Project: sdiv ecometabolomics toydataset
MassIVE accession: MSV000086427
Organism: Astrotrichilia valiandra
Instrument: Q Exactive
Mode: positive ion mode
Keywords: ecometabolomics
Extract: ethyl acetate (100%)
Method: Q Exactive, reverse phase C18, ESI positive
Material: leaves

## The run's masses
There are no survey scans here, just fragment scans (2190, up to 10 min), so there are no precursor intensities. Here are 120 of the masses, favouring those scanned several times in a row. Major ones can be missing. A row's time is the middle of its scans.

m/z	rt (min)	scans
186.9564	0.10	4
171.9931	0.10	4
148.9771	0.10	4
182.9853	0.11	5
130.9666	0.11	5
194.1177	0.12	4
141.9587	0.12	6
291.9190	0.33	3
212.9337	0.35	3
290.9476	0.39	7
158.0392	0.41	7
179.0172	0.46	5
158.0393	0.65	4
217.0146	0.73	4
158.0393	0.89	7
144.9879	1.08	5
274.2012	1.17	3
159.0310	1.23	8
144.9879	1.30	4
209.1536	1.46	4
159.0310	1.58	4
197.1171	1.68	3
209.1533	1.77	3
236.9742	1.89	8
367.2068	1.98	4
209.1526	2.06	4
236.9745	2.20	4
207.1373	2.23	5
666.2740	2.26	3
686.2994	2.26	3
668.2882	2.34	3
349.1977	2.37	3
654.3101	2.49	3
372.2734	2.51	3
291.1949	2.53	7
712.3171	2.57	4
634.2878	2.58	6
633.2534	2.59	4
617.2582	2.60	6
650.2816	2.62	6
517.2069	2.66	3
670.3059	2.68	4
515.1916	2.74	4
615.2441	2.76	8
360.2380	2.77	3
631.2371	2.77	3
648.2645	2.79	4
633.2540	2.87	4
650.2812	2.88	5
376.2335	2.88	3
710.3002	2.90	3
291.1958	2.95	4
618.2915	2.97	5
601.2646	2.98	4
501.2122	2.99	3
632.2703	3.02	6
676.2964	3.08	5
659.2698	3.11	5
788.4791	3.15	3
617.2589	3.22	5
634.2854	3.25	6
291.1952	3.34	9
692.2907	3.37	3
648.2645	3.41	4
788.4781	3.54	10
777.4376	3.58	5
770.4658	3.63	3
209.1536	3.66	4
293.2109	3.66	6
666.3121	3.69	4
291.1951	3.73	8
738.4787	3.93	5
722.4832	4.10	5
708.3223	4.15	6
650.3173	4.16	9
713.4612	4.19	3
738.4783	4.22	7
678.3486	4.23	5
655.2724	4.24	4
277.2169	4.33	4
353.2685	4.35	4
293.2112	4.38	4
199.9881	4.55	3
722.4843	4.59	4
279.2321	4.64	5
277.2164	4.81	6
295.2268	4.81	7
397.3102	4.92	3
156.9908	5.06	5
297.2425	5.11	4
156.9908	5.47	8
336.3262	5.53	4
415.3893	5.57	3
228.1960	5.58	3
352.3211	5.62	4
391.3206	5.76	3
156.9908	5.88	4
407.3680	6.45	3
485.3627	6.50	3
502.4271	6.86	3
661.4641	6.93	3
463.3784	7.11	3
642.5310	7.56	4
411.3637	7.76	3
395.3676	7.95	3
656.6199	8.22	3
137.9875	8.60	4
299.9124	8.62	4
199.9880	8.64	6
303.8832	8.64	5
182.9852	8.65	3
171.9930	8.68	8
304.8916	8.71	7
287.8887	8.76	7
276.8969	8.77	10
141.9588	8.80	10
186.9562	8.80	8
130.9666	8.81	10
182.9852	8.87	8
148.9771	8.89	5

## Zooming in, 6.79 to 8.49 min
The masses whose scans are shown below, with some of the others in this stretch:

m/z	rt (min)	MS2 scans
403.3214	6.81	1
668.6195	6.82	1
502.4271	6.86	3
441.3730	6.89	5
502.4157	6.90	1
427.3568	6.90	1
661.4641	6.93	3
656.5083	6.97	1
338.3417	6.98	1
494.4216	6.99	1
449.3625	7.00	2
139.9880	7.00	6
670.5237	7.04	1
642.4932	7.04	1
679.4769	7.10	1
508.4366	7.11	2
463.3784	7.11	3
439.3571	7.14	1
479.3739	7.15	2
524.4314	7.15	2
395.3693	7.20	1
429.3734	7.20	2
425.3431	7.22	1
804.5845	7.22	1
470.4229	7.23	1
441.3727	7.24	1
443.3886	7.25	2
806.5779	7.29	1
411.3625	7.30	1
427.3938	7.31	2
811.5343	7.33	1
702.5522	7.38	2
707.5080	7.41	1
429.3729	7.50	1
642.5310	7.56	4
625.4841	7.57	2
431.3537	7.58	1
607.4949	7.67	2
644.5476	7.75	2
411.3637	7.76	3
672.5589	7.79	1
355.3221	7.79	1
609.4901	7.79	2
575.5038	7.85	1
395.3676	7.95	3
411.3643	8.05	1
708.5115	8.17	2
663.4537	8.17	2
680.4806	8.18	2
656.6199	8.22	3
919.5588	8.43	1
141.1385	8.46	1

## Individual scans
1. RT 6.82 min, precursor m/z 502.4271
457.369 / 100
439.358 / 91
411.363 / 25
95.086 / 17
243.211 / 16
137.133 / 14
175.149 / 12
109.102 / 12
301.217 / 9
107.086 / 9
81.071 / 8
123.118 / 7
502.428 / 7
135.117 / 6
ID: Likely formula C32H52O3 ([M+NH4]+, ion C32H56NO3+).
Peaks: 502.428 precursor | 457.369 C30H49O3+ | 439.358 C30H47O2+ | 411.363 C29H47O+ | 301.217 C20H29O2+ | 243.211 C18H27+ | 175.149 C13H19+ | 137.133 C10H17+ | 135.117 C10H15+ | 123.118 C9H15+ | 109.102 C8H13+ | 107.086 C8H11+ | 95.086 C7H11+ | 81.071 C6H9+

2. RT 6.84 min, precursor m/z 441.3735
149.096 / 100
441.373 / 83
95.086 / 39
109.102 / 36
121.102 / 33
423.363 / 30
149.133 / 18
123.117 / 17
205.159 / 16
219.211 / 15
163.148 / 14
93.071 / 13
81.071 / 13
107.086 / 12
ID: Ion formula probably C30H49O2+. A better scan would help confirm this.
Peaks: 441.373 precursor | 423.363 C30H47O+ | 219.211 C16H27+ | 205.159 C14H21O+ | 163.148 C12H19+ | 149.133 C11H17+ | 149.096 C10H13O+ | 123.117 C9H15+ | 121.102 C9H13+ | 109.102 C8H13+ | 107.086 C8H11+ | 95.086 C7H11+ | 93.071 C7H9+ | 81.071 C6H9+
Ranked candidates for C30H48O2 [M+H]+: 0.06 allobetulone, CC1(C)CCC23CCC4(C)C(CCC5C6(C)CCC(=O)C(C)(C)C6CCC54C)C2C1OC3 | 0.04 Betulinaldehyde, C=C(C)C1CCC2(C=O)CCC3(C)C(CCC4C5(C)CCC(O)C(C)(C)C5CCC43C)C12 | 0.03 CC1(C)CCC23CCC4(C)C(CCC5C6(C)C(=O)CCC(C)(C)C6CCC54C)C2C1OC3 | 0.03 C=C(C=O)C1CCC2(C)CCC3(C)C(CCC4C5(C)CCC(O)C(C)(C)C5CCC43C)C12 | 0.84 something else

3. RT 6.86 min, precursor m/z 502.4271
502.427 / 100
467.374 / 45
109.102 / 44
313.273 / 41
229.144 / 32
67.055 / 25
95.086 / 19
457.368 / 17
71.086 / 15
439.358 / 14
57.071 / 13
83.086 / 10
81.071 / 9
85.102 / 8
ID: Likely formula C32H52O3 ([M+NH4]+, ion C32H56NO3+). A better scan would help confirm this.
Peaks: 502.427 precursor | 457.368 C30H49O3+ | 439.358 C30H47O2+ | 109.102 C8H13+ | 95.086 C7H11+ | 85.102 C6H13+ | 83.086 C6H11+ | 81.071 C6H9+ | 71.086 C5H11+ | 67.055 C5H7+ | 57.071 C4H9+

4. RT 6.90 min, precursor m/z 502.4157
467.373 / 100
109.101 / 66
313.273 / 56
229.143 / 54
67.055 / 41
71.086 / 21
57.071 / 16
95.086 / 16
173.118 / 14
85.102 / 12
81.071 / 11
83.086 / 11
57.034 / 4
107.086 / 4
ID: Fragments with one fitting formula: 109.101 C8H13+, 95.086 C7H11+, 85.102 C6H13+, 83.086 C6H11+, 81.071 C6H9+, 71.086 C5H11+, 67.055 C5H7+, 57.071 C4H9+.

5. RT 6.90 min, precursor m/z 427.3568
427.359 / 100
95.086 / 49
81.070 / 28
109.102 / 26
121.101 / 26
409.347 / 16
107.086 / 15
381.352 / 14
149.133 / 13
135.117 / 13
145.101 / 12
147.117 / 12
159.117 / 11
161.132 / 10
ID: The ion is C29H47O2+.
Peaks: 427.359 precursor | 409.347 C29H45O+ | 381.352 C28H45+ | 161.132 C12H17+ | 159.117 C12H15+ | 149.133 C11H17+ | 147.117 C11H15+ | 135.117 C10H15+ | 121.101 C9H13+ | 109.102 C8H13+ | 107.086 C8H11+ | 95.086 C7H11+ | 81.070 C6H9+

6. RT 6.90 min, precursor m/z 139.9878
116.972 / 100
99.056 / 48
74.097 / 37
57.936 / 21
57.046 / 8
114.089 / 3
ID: Not annotated.

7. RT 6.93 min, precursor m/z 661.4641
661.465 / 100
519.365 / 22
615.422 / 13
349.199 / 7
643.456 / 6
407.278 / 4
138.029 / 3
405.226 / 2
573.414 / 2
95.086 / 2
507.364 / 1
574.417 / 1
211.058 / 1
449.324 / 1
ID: Likely formula C37H66O8 ([M+Na]+, ion C37H66NaO8+).

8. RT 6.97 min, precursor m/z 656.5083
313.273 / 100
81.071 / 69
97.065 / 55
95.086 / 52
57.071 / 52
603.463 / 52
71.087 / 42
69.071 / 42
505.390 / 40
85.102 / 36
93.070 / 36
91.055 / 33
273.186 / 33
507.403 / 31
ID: Elutes with scan 7, and the two masses fit one molecule, C37H66O8, as [M+Na]+ there and [M+NH4]+ here. That would make the ion C37H70NO8+.
Peaks: 603.463 C37H63O6+ | 313.273 C19H37O3+ | 273.186 C18H25O2+ | 97.065 C6H9O+ | 95.086 C7H11+ | 93.070 C7H9+ | 91.055 C7H7+ | 85.102 C6H13+ | 81.071 C6H9+ | 71.087 C5H11+ | 69.071 C5H9+ | 57.071 C4H9+
Ranked candidates for C37H66O8 [M+NH4]+: 0.08 CCCCCCCCCCCCCCCC(=O)OCC(O)COC(=O)CC=CCC1C(O)CC(O)C1C=CC(O)CCCCC | 0.04 Bullatalicin, CCCCCCCCCCC(O)C1CCC(C(O)CCC(O)C2CCC(CCCCCCCC(O)CC3=CC(C)OC3=O)O2)O1 | 0.88 something else

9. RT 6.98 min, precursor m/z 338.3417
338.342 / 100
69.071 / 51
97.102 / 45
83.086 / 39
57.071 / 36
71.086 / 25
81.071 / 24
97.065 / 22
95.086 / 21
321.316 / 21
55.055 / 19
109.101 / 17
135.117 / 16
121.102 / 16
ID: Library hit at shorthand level: FA 22:1 amide | C22H43NO | [M+H]+. Double-bond position and branching are not determined.
Peaks: 338.342 precursor | 135.117 C10H15+ | 121.102 C9H13+ | 109.101 C8H13+ | 97.102 C7H13+ | 97.065 C6H9O+ | 95.086 C7H11+ | 83.086 C6H11+ | 81.071 C6H9+ | 71.086 C5H11+ | 69.071 C5H9+ | 57.071 C4H9+ | 55.055 C4H7+

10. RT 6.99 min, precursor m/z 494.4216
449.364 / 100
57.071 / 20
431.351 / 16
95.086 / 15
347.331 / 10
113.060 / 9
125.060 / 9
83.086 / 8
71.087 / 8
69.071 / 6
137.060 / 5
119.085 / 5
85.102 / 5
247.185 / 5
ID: Formula candidates: C30H56NO4+ 0.62. If C30H56NO4+: assigned product ions: 449.364 C28H49O4+, 347.331 C24H43O+, 137.060 C8H9O2+, 125.060 C7H9O2+, 119.085 C9H11+, 113.060 C6H9O2+, 95.086 C7H11+, 85.102 C6H13+, 83.086 C6H11+, 71.087 C5H11+, 69.071 C5H9+, 57.071 C4H9+.

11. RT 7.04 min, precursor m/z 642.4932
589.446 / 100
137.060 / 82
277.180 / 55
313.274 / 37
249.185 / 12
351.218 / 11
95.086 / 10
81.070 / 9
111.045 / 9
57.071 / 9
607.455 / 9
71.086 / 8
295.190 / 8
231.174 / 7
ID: Likely formula C36H64O8 ([M+NH4]+, ion C36H68NO8+).
Peaks: 589.446 C36H61O6+ | 351.218 C20H31O5+ | 313.274 C19H37O3+ | 295.190 C17H27O4+ | 277.180 C17H25O3+ | 249.185 C16H25O2+ | 231.174 C16H23O+ | 137.060 C8H9O2+ | 111.045 C6H7O2+ | 95.086 C7H11+ | 81.070 C6H9+ | 71.086 C5H11+ | 57.071 C4H9+

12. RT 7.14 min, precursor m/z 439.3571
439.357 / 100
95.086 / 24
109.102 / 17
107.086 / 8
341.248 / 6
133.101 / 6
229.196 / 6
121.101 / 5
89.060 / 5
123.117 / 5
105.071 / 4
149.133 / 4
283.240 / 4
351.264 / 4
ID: The ion is C30H47O2+.
Peaks: 439.357 precursor | 341.248 C23H33O2+ | 229.196 C17H25+ | 149.133 C11H17+ | 133.101 C10H13+ | 123.117 C9H15+ | 121.101 C9H13+ | 109.102 C8H13+ | 107.086 C8H11+ | 105.071 C8H9+ | 95.086 C7H11+

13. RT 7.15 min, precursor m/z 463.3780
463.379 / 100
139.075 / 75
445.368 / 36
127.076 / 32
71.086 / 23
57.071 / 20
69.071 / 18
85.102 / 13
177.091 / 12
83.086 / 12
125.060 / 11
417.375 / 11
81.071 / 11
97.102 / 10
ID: The ion is C29H51O4+.
Peaks: 463.379 precursor | 445.368 C29H49O3+ | 417.375 C28H49O2+ | 177.091 C11H13O2+ | 139.075 C8H11O2+ | 127.076 C7H11O2+ | 125.060 C7H9O2+ | 97.102 C7H13+ | 85.102 C6H13+ | 83.086 C6H11+ | 81.071 C6H9+ | 71.086 C5H11+ | 69.071 C5H9+ | 57.071 C4H9+

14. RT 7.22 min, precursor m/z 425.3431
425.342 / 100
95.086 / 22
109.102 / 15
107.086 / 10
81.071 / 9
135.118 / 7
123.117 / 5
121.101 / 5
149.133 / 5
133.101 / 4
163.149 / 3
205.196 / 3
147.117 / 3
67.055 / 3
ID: The ion is C29H45O2+.
Peaks: 425.342 precursor | 205.196 C15H25+ | 163.149 C12H19+ | 149.133 C11H17+ | 147.117 C11H15+ | 135.118 C10H15+ | 133.101 C10H13+ | 123.117 C9H15+ | 121.101 C9H13+ | 109.102 C8H13+ | 107.086 C8H11+ | 95.086 C7H11+ | 81.071 C6H9+ | 67.055 C5H7+

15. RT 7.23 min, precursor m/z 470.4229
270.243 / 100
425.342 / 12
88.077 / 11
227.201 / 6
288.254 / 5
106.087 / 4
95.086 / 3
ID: Likely formula C28H55NO4 ([M+H]+, ion C28H56NO4+).
Peaks: 288.254 C16H34NO3+ | 270.243 C16H32NO2+ | 227.201 C14H27O2+ | 106.087 C4H12NO2+ | 88.077 C4H10NO+
Ranked candidates for C28H55NO4 [M+H]+: 0.43 2-[dodecanoyl(2-hydroxyethyl)amino]ethyl dodecanoate, CCCCCCCCCCCC(=O)OCCN(CCO)C(=O)CCCCCCCCCCC | 0.08 2-(2-dodecanoyloxyethylamino)ethyl dodecanoate, CCCCCCCCCCCC(=O)OCCNCCOC(=O)CCCCCCCCCCC | 0.49 something else

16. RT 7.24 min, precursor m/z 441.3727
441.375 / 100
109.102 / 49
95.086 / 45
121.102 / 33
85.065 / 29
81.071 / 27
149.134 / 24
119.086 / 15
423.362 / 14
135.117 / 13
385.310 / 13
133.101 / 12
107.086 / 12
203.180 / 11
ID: The ion is C30H49O2+.
Peaks: 441.375 precursor | 423.362 C30H47O+ | 385.310 C26H41O2+ | 203.180 C15H23+ | 149.134 C11H17+ | 135.117 C10H15+ | 133.101 C10H13+ | 121.102 C9H13+ | 119.086 C9H11+ | 109.102 C8H13+ | 107.086 C8H11+ | 95.086 C7H11+ | 85.065 C5H9O+ | 81.071 C6H9+

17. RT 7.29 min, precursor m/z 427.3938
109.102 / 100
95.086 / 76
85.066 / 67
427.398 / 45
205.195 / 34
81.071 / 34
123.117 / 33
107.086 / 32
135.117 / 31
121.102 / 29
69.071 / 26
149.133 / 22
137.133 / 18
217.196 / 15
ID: Likely formula C30H50O ([M+H]+, ion C30H51O+).
Peaks: 427.398 precursor | 217.196 C16H25+ | 205.195 C15H25+ | 149.133 C11H17+ | 137.133 C10H17+ | 135.117 C10H15+ | 123.117 C9H15+ | 121.102 C9H13+ | 109.102 C8H13+ | 107.086 C8H11+ | 95.086 C7H11+ | 85.066 C5H9O+ | 81.071 C6H9+ | 69.071 C5H9+
Ranked candidates for C30H50O [M+H]+: 0.33 Friedelin, CC1C(=O)CCC2C1(C)CCC1C2(C)CCC2(C)C3CC(C)(C)CCC3(C)CCC12C | 0.08 Germanicol, CC1(C)C=C2C3CCC4C5(C)CCC(O)C(C)(C)C5CCC4(C)C3(C)CCC2(C)CC1 | 0.05 CC1C(=O)CCC2C1(C)CCC1(C)C3(C)CCC4(C)CCC(C)(C)CC4C3CCC21C | 0.03 CC1CC(C)(C)CC2C1CCC1(C)C3CCC4(C)C(C)C(=O)CCC4C3(C)CCC21C | 0.51 something else

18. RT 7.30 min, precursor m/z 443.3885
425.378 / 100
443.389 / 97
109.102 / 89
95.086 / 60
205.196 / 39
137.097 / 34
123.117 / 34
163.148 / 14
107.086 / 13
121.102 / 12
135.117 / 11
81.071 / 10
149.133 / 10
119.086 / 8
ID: Likely formula C30H50O2 ([M+H]+, ion C30H51O2+). Likely class: Prenol lipids.
Peaks: 443.389 precursor | 425.378 C30H49O+ | 205.196 C15H25+ | 163.148 C12H19+ | 149.133 C11H17+ | 137.097 C9H13O+ | 135.117 C10H15+ | 123.117 C9H15+ | 121.102 C9H13+ | 119.086 C9H11+ | 109.102 C8H13+ | 107.086 C8H11+ | 95.086 C7H11+ | 81.071 C6H9+
Ranked candidates for C30H50O2 [M+H]+: 0.13 CERIN, CC1C(=O)C(O)CC2C1(C)CCC1C2(C)CCC2(C)C3CC(C)(C)CCC3(C)CCC12C | 0.10 CC1(C)CCC2(C)CCC3(C)C4CC=C5C(C(O)CC(O)C5(C)C)C4(C)CCC3(C)C2C1 | 0.06 22-Hydroxy-1-hopanone, CC(C)(O)C1CCC2(C)C1CCC1(C)C2CCC2C3(C)C(=O)CCC(C)(C)C3CCC21C | 0.05 Dipterocarpol, CC(C)=CCCC(C)(O)C1CCC2(C)C1CCC1C3(C)CCC(=O)C(C)(C)C3CCC12C | 0.05 1beta-hydroxyfriedelin, CC1C(=O)CC(O)C2C1(C)CCC1C2(C)CCC2(C)C3CC(C)(C)CCC3(C)CCC12C | 0.61 something else

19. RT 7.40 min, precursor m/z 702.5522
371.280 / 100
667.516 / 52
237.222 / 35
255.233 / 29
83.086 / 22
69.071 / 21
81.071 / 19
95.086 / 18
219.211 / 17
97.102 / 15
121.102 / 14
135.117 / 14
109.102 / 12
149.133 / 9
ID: Likely formula C39H72O9 ([M+NH4]+, ion C39H76NO9+). Likely class: Glycerolipids.
Peaks: 667.516 C39H71O8+ | 371.280 C21H39O5+ | 255.233 C16H31O2+ | 237.222 C16H29O+ | 219.211 C16H27+ | 149.133 C11H17+ | 135.117 C10H15+ | 121.102 C9H13+ | 109.102 C8H13+ | 97.102 C7H13+ | 95.086 C7H11+ | 83.086 C6H11+ | 81.071 C6H9+ | 69.071 C5H9+
Ranked candidates for C39H72O9 [M+NH4]+: 0.15 1,3-di-(16'-acetoxy-palmitoyl)-glycerol, CC(=O)OCCCCCCCCCCCCCCCC(=O)OCC(O)COC(=O)CCCCCCCCCCCCCCCOC(C)=O | 0.05 CC(=O)OCCCCCCCCCCCCCCCC(=O)OCC(CO)OC(=O)CCCCCCCCCCCCCCCOC(C)=O (in silico) | 0.80 something else

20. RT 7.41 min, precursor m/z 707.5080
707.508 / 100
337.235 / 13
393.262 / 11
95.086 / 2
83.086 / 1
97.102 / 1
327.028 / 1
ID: Appears at about the same time as scan 19, and the two masses fit one molecule, C39H72O9, as [M+NH4]+ there and [M+Na]+ here. That would make the ion C39H72NaO9+.
Peaks: 707.508 precursor | 393.262 C21H38NaO5+ | 337.235 C18H34NaO4+ | 97.102 C7H13+ | 95.086 C7H11+ | 83.086 C6H11+

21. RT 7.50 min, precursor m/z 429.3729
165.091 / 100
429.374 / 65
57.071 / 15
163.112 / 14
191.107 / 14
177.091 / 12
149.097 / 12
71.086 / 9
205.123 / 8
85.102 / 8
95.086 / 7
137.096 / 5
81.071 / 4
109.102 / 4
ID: The ion is C29H49O2+. Likely class: Prenol lipids.
Peaks: 429.374 precursor | 205.123 C13H17O2+ | 191.107 C12H15O2+ | 177.091 C11H13O2+ | 165.091 C10H13O2+ | 163.112 C11H15O+ | 149.097 C10H13O+ | 137.096 C9H13O+ | 109.102 C8H13+ | 95.086 C7H11+ | 85.102 C6H13+ | 81.071 C6H9+ | 71.086 C5H11+ | 57.071 C4H9+

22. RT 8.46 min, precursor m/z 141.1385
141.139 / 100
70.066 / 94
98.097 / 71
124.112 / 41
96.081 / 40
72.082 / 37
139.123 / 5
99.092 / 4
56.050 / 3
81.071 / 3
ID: Likely formula C8H16N2 ([M+H]+, ion C8H17N2+).
Peaks: 141.139 precursor | 124.112 C8H14N+ | 99.092 C5H11N2+ | 98.097 C6H12N+ | 96.081 C6H10N+ | 72.082 C4H10N+ | 70.066 C4H8N+

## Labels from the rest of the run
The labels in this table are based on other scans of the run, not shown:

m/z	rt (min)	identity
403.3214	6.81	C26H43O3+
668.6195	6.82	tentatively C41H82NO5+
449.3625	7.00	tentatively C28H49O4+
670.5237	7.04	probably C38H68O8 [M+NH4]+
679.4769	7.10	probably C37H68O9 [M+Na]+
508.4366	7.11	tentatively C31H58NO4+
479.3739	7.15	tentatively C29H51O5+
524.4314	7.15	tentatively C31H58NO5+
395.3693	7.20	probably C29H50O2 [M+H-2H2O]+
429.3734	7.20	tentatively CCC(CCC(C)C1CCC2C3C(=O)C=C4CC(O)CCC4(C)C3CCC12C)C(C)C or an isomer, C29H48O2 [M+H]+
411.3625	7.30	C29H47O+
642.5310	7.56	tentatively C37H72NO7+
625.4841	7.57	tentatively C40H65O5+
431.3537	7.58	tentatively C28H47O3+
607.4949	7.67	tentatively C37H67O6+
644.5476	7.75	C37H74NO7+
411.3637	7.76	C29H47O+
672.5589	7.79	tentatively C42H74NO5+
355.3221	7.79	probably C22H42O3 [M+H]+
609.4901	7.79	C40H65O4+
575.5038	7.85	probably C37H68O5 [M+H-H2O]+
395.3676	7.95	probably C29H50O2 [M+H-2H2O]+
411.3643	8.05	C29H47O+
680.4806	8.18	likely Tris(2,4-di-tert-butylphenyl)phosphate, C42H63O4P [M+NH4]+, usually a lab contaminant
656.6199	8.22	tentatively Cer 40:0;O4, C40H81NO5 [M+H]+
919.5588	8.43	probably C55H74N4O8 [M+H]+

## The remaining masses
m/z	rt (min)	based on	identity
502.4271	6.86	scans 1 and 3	probably C32H52O3 [M+NH4]+
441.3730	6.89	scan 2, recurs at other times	tentatively C30H49O2+ (perhaps background, or a peak's tail)
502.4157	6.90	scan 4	unknown
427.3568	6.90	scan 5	C29H47O2+
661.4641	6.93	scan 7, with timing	probably [M+Na]+ of the molecule that gives 656.5083 (C37H66O8)
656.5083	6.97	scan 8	probably C37H66O8 [M+NH4]+
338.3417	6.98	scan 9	putatively FA 22:1 amide, C22H43NO [M+H]+, usually a lab contaminant
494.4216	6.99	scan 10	unknown
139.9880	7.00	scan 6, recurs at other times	unknown (perhaps background, or a peak's tail)
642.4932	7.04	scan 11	probably C36H64O8 [M+NH4]+
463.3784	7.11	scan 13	C29H51O4+
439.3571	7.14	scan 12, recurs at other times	C30H47O2+ (perhaps background, or a peak's tail)
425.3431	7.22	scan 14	C29H45O2+
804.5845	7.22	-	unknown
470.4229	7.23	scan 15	probably C28H55NO4 [M+H]+
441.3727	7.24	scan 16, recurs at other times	C30H49O2+ (perhaps background, or a peak's tail)
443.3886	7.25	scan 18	probably C30H50O2 [M+H]+
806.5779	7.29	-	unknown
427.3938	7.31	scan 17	probably C30H50O [M+H]+
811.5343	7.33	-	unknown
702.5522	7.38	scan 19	probably C39H72O9 [M+NH4]+
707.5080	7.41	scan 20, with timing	probably [M+Na]+ of the molecule that gives 702.5522 (C39H72O9)
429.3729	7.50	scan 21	C29H49O2+
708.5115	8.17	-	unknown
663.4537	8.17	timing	probably [M+H]+ of the molecule that gives 680.4806 (likely Tris(2,4-di-tert-butylphenyl)phosphate), usually a lab contaminant
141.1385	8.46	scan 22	probably C8H16N2 [M+H]+

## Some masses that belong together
- At 6.97 min, 2 masses probably come from one molecule, C37H66O8: 656.5083 [M+NH4]+ and 661.4641 [M+Na]+.
- At 7.38 min, 2 masses probably come from one molecule, C39H72O9: 702.5522 [M+NH4]+ and 707.5080 [M+Na]+.
- At 8.18 min, 2 masses probably come from one molecule, likely Tris(2,4-di-tert-butylphenyl)phosphate (C42H63O4P), usually a lab contaminant: 680.4806 [M+NH4]+ and 663.4537 [M+H]+.